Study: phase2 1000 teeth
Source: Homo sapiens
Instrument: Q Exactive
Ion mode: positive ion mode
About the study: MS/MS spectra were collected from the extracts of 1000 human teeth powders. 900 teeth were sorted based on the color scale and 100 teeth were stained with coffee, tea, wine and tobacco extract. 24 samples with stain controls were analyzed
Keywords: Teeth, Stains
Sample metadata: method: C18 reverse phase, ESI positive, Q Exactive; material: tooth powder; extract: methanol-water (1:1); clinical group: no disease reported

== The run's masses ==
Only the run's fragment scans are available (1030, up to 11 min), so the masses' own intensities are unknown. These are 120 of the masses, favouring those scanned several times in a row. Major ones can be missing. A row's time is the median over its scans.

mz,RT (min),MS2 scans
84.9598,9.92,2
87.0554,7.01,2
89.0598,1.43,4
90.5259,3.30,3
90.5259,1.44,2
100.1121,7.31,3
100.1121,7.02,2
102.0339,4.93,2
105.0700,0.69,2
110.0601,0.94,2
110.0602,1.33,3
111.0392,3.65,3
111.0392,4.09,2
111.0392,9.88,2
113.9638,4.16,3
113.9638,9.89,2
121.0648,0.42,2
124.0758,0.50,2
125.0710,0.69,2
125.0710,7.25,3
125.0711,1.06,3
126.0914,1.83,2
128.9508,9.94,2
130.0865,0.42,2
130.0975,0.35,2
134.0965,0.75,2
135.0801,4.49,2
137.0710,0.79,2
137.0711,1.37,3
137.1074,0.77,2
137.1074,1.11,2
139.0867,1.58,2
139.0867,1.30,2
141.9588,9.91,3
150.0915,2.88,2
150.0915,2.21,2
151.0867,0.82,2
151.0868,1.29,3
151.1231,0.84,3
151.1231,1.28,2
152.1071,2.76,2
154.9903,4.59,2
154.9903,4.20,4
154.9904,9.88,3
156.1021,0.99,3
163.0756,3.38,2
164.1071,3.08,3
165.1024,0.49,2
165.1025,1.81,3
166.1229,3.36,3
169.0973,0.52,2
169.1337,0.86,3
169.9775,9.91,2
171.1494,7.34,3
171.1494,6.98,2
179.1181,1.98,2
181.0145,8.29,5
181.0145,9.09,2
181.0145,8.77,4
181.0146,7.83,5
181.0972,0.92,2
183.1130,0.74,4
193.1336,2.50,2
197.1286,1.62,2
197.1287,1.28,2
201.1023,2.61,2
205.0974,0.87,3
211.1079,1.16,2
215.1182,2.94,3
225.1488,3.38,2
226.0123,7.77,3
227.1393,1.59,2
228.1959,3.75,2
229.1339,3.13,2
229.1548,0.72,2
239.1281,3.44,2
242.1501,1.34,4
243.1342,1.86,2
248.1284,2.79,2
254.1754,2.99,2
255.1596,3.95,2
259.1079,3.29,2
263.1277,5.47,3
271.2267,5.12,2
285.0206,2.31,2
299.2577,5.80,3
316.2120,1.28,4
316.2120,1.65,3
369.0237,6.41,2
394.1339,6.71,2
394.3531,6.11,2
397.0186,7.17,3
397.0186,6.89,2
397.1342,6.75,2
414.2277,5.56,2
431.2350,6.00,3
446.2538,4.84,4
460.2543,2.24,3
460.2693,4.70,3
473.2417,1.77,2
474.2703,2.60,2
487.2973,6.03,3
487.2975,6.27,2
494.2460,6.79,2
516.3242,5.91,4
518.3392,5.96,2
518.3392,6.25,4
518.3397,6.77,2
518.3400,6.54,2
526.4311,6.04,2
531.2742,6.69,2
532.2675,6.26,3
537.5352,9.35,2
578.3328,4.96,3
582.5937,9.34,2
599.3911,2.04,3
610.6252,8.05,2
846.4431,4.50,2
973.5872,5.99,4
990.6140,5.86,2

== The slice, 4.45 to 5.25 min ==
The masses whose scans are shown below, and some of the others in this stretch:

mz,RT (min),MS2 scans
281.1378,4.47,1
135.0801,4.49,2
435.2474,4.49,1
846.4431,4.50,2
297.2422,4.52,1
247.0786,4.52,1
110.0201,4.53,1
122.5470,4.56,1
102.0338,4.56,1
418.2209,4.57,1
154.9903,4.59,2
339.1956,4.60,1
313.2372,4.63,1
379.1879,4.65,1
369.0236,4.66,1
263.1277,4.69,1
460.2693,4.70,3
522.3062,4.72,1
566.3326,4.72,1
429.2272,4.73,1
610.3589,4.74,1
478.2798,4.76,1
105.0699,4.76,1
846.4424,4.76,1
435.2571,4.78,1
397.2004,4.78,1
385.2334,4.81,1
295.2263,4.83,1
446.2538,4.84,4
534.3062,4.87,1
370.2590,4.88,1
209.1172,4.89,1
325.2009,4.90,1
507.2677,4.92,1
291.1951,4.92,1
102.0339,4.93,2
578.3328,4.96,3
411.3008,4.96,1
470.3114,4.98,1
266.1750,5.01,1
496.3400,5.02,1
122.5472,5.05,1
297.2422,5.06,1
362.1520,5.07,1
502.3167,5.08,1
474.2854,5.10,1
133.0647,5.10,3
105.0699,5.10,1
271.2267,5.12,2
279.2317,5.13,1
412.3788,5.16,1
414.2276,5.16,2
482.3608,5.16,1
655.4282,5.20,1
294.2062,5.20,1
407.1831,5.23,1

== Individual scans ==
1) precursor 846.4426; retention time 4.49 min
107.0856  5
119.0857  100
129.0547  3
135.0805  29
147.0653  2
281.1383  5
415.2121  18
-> [2M+NH4]+ of C24H30O6; a weak lead is Dimethyldibenzylidene sorbitol, Cc1ccc(C2OC3COC(c4ccc(C)c(C)c4)OC3C(C(O)CO)O2)cc1C or something close to it. Another ion of the same compound would help confirm this. Confidence 0.51.
Peak formulas, by exact mass:
415.2121: C24H31O6+
281.1383: C15H21O5+
135.0805: C9H11O+
119.0857: C9H11+
107.0856: C8H11+

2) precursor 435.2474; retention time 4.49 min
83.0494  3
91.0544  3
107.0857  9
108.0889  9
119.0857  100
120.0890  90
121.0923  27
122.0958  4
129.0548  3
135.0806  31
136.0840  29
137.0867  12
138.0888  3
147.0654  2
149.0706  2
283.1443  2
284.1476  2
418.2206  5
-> Low-mass fragments fit 135.0806 C9H11O+, 119.0857 C9H11+, 107.0857 C8H11+.

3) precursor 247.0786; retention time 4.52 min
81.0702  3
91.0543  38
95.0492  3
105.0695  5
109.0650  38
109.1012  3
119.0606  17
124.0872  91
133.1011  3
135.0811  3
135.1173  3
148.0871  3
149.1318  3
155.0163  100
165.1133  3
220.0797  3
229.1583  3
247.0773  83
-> Low-mass fragments fit 124.0872 C6H10N3+, 119.0606 C7H7N2+, 109.0650 C7H9O+, 105.0695 C8H9+, 91.0543 C7H7+.

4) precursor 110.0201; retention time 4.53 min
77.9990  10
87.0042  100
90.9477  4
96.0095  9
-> Likely inorganic or metal-containing ion. Confidence 0.92.

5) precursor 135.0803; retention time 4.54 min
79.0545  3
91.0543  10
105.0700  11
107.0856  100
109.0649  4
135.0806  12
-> Likely formula C9H10O ([M+H]+, ion C9H11O+). Confidence 0.88. Class: Benzene and substituted derivatives.
Structure candidates for C9H10O [M+H]+, most likely first:
3,4-Dimethylbenzaldehyde, Cc1ccc(C=O)cc1C 15%
2,4-Dimethylbenzaldehyde, Cc1ccc(C=O)c(C)c1 7%
3,5-Dimethylbenzaldehyde, Cc1cc(C)cc(C=O)c1 4%
other 74%
Peak formulas, by exact mass:
135.0806: C9H11O+ precursor
109.0649: C7H9O+
107.0856: C8H11+
105.0700: C8H9+
91.0543: C7H7+

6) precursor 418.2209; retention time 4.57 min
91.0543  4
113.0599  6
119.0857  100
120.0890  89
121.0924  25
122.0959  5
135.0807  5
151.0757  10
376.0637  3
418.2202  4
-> Best ion formula, uncertain: C23H32NO6+. This scan alone may not settle the call. Some main peaks are unassigned, so the spectrum may be mixed.

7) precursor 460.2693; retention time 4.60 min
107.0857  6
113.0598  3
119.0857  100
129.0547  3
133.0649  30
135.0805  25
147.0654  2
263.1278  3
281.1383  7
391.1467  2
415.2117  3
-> [M+Na]+ of C25H35N5O2; best candidate, uncertain: N=C(N)c1ccc(OCCCC2CCN(CCCOc3ccc(C(=N)N)cc3)CC2)cc1. This scan alone may not settle the call. Confidence 0.59.
Structure candidates for C25H35N5O2 [M+Na]+, most likely first:
N=C(N)c1ccc(OCCCC2CCN(CCCOc3ccc(C(=N)N)cc3)CC2)cc1 59%
other 41%
Peak formulas, by exact mass:
281.1383: C14H18N4NaO+
135.0805: C9H11O+
133.0649: C9H9O+
119.0857: C9H11+
107.0857: C8H11+

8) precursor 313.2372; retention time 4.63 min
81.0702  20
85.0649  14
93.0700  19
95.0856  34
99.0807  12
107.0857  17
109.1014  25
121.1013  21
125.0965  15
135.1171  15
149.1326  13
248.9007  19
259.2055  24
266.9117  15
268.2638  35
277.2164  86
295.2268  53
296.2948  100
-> Likely formula C18H32O4 ([M+H]+, ion C18H33O4+). Confidence 0.75.
Peak formulas, by exact mass:
295.2268: C18H31O3+
277.2164: C18H29O2+
259.2055: C18H27O+
149.1326: C11H17+
135.1171: C10H15+
125.0965: C8H13O+
121.1013: C9H13+
109.1014: C8H13+
107.0857: C8H11+
99.0807: C6H11O+
95.0856: C7H11+
93.0700: C7H9+
85.0649: C5H9O+
81.0702: C6H9+

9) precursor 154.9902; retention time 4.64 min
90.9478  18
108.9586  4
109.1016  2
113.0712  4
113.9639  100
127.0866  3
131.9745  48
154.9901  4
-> Likely inorganic or metal-containing ion. Confidence 0.80.

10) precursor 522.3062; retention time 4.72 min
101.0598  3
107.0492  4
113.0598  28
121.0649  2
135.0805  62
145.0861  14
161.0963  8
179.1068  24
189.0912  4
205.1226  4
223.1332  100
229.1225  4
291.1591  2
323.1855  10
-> Likely formula C28H40O8 ([M+NH4]+, ion C28H44NO8+). Confidence 0.98. Class: Benzene and substituted derivatives.
Peak formulas, by exact mass:
323.1855: C18H27O5+
223.1332: C13H19O3+
179.1068: C11H15O2+
161.0963: C11H13O+
145.0861: C7H13O3+
135.0805: C9H11O+
113.0598: C6H9O2+

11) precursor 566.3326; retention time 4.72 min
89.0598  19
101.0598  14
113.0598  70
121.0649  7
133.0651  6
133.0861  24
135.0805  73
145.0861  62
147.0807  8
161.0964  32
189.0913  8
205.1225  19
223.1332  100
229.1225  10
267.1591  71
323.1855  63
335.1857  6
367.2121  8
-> Likely formula C30H44O9 ([M+NH4]+, ion C30H48NO9+). Confidence 0.87.
Peak formulas, by exact mass:
367.2121: C20H31O6+
335.1857: C19H27O5+
323.1855: C18H27O5+
267.1591: C15H23O4+
229.1225: C15H17O2+
223.1332: C13H19O3+
205.1225: C13H17O2+
189.0913: C12H13O2+
161.0964: C11H13O+
147.0807: C10H11O+
145.0861: C7H13O3+
135.0805: C9H11O+
133.0861: C6H13O3+
133.0651: C9H9O+
121.0649: C8H9O+
113.0598: C6H9O2+
101.0598: C5H9O2+
89.0598: C4H9O2+

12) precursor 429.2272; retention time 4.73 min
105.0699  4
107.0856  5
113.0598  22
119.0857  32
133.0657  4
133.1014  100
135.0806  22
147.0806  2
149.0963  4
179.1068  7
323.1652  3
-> Composition C25H33O6+; not identified further. Confidence 0.99.
Peak formulas, by exact mass:
179.1068: C11H15O2+
135.0806: C9H11O+
133.1014: C10H13+
133.0657: C9H9O+
119.0857: C9H11+
113.0598: C6H9O2+
107.0856: C8H11+

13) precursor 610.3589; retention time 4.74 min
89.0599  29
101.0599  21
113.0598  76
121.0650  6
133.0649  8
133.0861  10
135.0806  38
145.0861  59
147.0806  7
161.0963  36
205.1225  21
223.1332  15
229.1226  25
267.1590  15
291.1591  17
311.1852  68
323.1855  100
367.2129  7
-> Likely formula C32H48O10 ([M+NH4]+, ion C32H52NO10+). Confidence 0.78.
Peak formulas, by exact mass:
367.2129: C20H31O6+
323.1855: C18H27O5+
311.1852: C17H27O5+
291.1591: C17H23O4+
267.1590: C15H23O4+
229.1226: C15H17O2+
223.1332: C13H19O3+
205.1225: C13H17O2+
161.0963: C11H13O+
147.0806: C10H11O+
145.0861: C7H13O3+
135.0806: C9H11O+
133.0861: C6H13O3+
133.0649: C9H9O+
121.0650: C8H9O+
113.0598: C6H9O2+
101.0599: C5H9O2+
89.0599: C4H9O2+

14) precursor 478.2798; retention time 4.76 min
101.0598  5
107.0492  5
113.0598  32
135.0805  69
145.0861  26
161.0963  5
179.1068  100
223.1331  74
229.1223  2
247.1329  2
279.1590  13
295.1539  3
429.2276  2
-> Likely formula C26H36O7 ([M+NH4]+, ion C26H40NO7+). Confidence 0.98.
Peak formulas, by exact mass:
279.1590: C16H23O4+
223.1331: C13H19O3+
179.1068: C11H15O2+
161.0963: C11H13O+
145.0861: C7H13O3+
135.0805: C9H11O+
113.0598: C6H9O2+
107.0492: C7H7O+
101.0598: C5H9O2+

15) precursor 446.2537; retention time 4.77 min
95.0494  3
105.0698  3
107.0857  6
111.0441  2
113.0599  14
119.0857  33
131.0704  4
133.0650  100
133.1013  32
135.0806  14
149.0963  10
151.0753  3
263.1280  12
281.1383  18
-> Composition C25H36NO6+; not identified further. Confidence 0.99.
Peak formulas, by exact mass:
281.1383: C15H21O5+
263.1280: C15H19O4+
149.0963: C10H13O+
135.0806: C9H11O+
133.1013: C10H13+
133.0650: C9H9O+
119.0857: C9H11+
113.0599: C6H9O2+
107.0857: C8H11+

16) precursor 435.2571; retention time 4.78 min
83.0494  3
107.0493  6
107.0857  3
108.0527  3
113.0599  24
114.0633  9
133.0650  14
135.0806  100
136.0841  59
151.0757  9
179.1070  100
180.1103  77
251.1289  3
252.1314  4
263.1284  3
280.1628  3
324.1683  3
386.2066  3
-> Likely formula C24H32O6 ([M+NH4]+, ion C24H36NO6+). What was isolated is the M+1 isotope of that ion. Confidence 0.82.

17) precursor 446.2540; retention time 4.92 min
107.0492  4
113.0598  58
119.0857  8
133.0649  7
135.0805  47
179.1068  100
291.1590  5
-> Composition C25H36NO6+; not identified further. Confidence 0.95. Class: Benzene and substituted derivatives.
Peak formulas, by exact mass:
291.1590: C17H23O4+
179.1068: C11H15O2+
135.0805: C9H11O+
133.0649: C9H9O+
119.0857: C9H11+
113.0598: C6H9O2+

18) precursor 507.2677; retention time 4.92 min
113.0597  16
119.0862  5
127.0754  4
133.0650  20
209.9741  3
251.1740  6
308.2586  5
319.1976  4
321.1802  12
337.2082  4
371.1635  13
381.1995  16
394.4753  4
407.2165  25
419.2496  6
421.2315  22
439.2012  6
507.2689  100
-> Likely formula C24H40N2O8 ([M+Na]+, ion C24H40N2NaO8+). Confidence 0.86. Class: Carboxylic acids and derivatives.
Peak formulas, by exact mass:
507.2689: C24H40N2NaO8+ precursor
421.2315: C20H34N2NaO6+
381.1995: C17H30N2NaO6+
308.2586: C19H34NO2+
251.1740: C12H24N2NaO2+
133.0650: C9H9O+
127.0754: C7H11O2+
119.0862: C9H11+
113.0597: C6H9O2+

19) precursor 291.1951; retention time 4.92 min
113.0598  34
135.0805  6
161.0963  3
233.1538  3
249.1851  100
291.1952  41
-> Composition C18H27O3+; not identified further. Confidence 0.98.
Peak formulas, by exact mass:
291.1952: C18H27O3+ precursor
249.1851: C16H25O2+
135.0805: C9H11O+
113.0598: C6H9O2+

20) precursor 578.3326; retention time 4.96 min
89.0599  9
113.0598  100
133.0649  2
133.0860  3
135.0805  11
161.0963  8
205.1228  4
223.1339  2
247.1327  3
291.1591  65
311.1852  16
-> Likely formula C31H44O9 ([M+NH4]+, ion C31H48NO9+). Confidence 0.94. Class: Benzene and substituted derivatives.
Structure candidates for C31H44O9 [M+NH4]+, most likely first:
C=C(C)C(=O)OCCOCCOc1ccc(C(C)(C)c2ccc(OCCOCCOCCOCCO)cc2)cc1 (in silico) 19%
other 81%
Peak formulas, by exact mass:
311.1852: C17H27O5+
291.1591: C17H23O4+
161.0963: C11H13O+
135.0805: C9H11O+
113.0598: C6H9O2+

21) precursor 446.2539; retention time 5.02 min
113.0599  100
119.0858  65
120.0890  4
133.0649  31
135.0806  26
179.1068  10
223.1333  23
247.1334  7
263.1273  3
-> Likely formula C25H32O6 ([M+NH4]+, ion C25H36NO6+). Confidence 0.95. Class: Benzene and substituted derivatives.
Structure candidates for C25H32O6 [M+NH4]+, most likely first:
C=C(C)C(=O)OCCOCCOc1ccc(C(C)(C)c2ccc(OCCO)cc2)cc1 17%
C=C(C)C(=O)OCCOc1ccc(C(C)(C)c2ccc(OCCOCCO)cc2)cc1 (in silico) 15%
other 68%
Peak formulas, by exact mass:
247.1334: C15H19O3+
223.1333: C13H19O3+
179.1068: C11H15O2+
135.0806: C9H11O+
133.0649: C9H9O+
119.0858: C9H11+
113.0599: C6H9O2+

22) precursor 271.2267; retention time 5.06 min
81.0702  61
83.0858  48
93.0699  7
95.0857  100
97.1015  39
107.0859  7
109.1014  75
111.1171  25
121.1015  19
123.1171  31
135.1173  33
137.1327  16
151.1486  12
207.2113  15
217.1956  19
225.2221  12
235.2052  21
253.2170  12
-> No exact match. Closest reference: 8-hydroxy-8-(3-octyloxiran-2-yl)octanoic acid, CCCCCCCCC1OC1C(O)CCCCCCC(=O)O ([M+H]+ 315.2530), shifted by -44.0262 (-C2H4O). Ion C16H31O3+, neutral C16H30O3. The scaffold is a hypothesis.
Peak formulas, by exact mass:
235.2052: C16H27O+
217.1956: C16H25+
207.2113: C15H27+
137.1327: C10H17+
135.1173: C10H15+
123.1171: C9H15+
121.1015: C9H13+
111.1171: C8H15+
109.1014: C8H13+
107.0859: C8H11+
97.1015: C7H13+
95.0857: C7H11+
93.0699: C7H9+
83.0858: C6H11+
81.0702: C6H9+

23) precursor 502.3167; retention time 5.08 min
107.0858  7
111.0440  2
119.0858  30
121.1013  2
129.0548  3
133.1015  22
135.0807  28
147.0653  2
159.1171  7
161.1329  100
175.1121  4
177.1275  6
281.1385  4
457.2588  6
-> Composition C29H44NO6+; not identified further. Confidence 0.96.
Peak formulas, by exact mass:
457.2588: C27H37O6+
281.1385: C15H21O5+
177.1275: C12H17O+
161.1329: C12H17+
159.1171: C12H15+
135.0807: C9H11O+
133.1015: C10H13+
119.0858: C9H11+
107.0858: C8H11+

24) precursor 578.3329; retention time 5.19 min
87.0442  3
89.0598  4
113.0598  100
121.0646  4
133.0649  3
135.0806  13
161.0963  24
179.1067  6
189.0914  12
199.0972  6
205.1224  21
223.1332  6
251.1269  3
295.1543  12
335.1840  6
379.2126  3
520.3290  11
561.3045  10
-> Likely formula C31H44O9 ([M+NH4]+, ion C31H48NO9+). Confidence 0.87.
Peak formulas, by exact mass:
561.3045: C31H45O9+
520.3290: C29H46NO7+
295.1543: C16H23O5+
223.1332: C13H19O3+
205.1224: C13H17O2+
199.0972: C10H15O4+
189.0914: C12H13O2+
179.1067: C11H15O2+
161.0963: C11H13O+
135.0806: C9H11O+
113.0598: C6H9O2+

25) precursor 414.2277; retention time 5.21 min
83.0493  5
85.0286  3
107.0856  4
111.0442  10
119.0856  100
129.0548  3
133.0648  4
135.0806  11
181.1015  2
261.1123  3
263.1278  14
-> Composition C24H32NO5+; not identified further. Confidence 0.96.
Peak formulas, by exact mass:
263.1278: C15H19O4+
135.0806: C9H11O+
133.0648: C9H9O+
119.0856: C9H11+
111.0442: C6H7O2+
107.0856: C8H11+
83.0493: C5H7O+

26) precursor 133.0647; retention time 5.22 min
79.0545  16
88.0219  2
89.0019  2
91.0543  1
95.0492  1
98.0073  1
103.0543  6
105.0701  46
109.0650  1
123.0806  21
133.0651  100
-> Composition C9H9O+; not identified further. Confidence 1.00. Class: Benzene and substituted derivatives.
Peak formulas, by exact mass:
133.0651: C9H9O+ precursor
105.0701: C8H9+
103.0543: C8H7+
79.0545: C6H7+

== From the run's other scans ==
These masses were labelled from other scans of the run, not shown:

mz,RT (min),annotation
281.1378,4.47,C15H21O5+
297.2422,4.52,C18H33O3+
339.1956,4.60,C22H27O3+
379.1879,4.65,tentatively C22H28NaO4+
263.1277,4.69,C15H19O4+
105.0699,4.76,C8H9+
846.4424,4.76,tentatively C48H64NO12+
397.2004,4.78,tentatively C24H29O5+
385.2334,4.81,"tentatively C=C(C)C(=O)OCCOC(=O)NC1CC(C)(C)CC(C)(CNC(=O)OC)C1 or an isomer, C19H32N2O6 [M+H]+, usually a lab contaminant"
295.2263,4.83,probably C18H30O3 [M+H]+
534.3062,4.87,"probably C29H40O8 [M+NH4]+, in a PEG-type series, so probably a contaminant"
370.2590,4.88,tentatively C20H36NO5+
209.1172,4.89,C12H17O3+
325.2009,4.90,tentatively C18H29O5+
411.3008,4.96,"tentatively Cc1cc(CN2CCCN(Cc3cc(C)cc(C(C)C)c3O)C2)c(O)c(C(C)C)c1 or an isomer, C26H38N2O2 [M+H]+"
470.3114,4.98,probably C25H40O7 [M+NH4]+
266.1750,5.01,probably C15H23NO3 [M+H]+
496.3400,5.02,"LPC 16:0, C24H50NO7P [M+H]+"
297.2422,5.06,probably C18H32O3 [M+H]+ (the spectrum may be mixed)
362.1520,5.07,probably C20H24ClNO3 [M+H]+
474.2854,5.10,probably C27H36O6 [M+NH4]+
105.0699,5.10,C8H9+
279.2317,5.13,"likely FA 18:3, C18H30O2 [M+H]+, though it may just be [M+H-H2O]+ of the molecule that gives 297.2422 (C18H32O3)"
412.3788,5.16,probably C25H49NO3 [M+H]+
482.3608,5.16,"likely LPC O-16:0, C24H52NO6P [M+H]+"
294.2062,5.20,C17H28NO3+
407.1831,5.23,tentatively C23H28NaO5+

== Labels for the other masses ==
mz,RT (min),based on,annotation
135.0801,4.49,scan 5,probably C9H10O [M+H]+
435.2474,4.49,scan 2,unknown
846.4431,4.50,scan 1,"tentatively Dimethyldibenzylidene sorbitol or an isomer, C24H30O6 [2M+NH4]+"
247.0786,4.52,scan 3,unknown
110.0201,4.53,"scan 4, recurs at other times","probably an inorganic or metal-containing ion (perhaps background, or a peak's tail)"
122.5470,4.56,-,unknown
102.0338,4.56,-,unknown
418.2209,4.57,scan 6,tentatively C23H32NO6+ (the spectrum may be mixed)
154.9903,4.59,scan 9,probably an inorganic or metal-containing ion
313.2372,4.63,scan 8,probably C18H32O4 [M+H]+
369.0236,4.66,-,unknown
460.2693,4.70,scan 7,"tentatively N=C(N)c1ccc(OCCCC2CCN(CCCOc3ccc(C(=N)N)cc3)CC2)cc1, C25H35N5O2 [M+Na]+"
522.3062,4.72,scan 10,"probably C28H40O8 [M+NH4]+, in a PEG-type series, so probably a contaminant"
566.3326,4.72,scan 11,"probably C30H44O9 [M+NH4]+, in a PEG-type series, so probably a contaminant"
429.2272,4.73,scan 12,C25H33O6+
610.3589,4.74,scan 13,"probably C32H48O10 [M+NH4]+, in a PEG-type series, so probably a contaminant"
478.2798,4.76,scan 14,"probably C26H36O7 [M+NH4]+, in a PEG-type series, so probably a contaminant"
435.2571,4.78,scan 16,perhaps an isotope peak of C24H36NO6+
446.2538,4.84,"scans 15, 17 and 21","probably C25H32O6 [M+NH4]+, in a PEG-type series, so probably a contaminant"
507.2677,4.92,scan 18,probably C24H40N2O8 [M+Na]+
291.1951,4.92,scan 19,C18H27O3+
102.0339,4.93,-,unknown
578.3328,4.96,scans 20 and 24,"probably C31H44O9 [M+NH4]+, in a PEG-type series, so probably a contaminant"
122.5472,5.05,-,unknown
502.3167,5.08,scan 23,C29H44NO6+
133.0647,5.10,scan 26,C9H9O+
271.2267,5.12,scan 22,probably C16H30O3 [M+H]+
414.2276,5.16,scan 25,C24H32NO5+
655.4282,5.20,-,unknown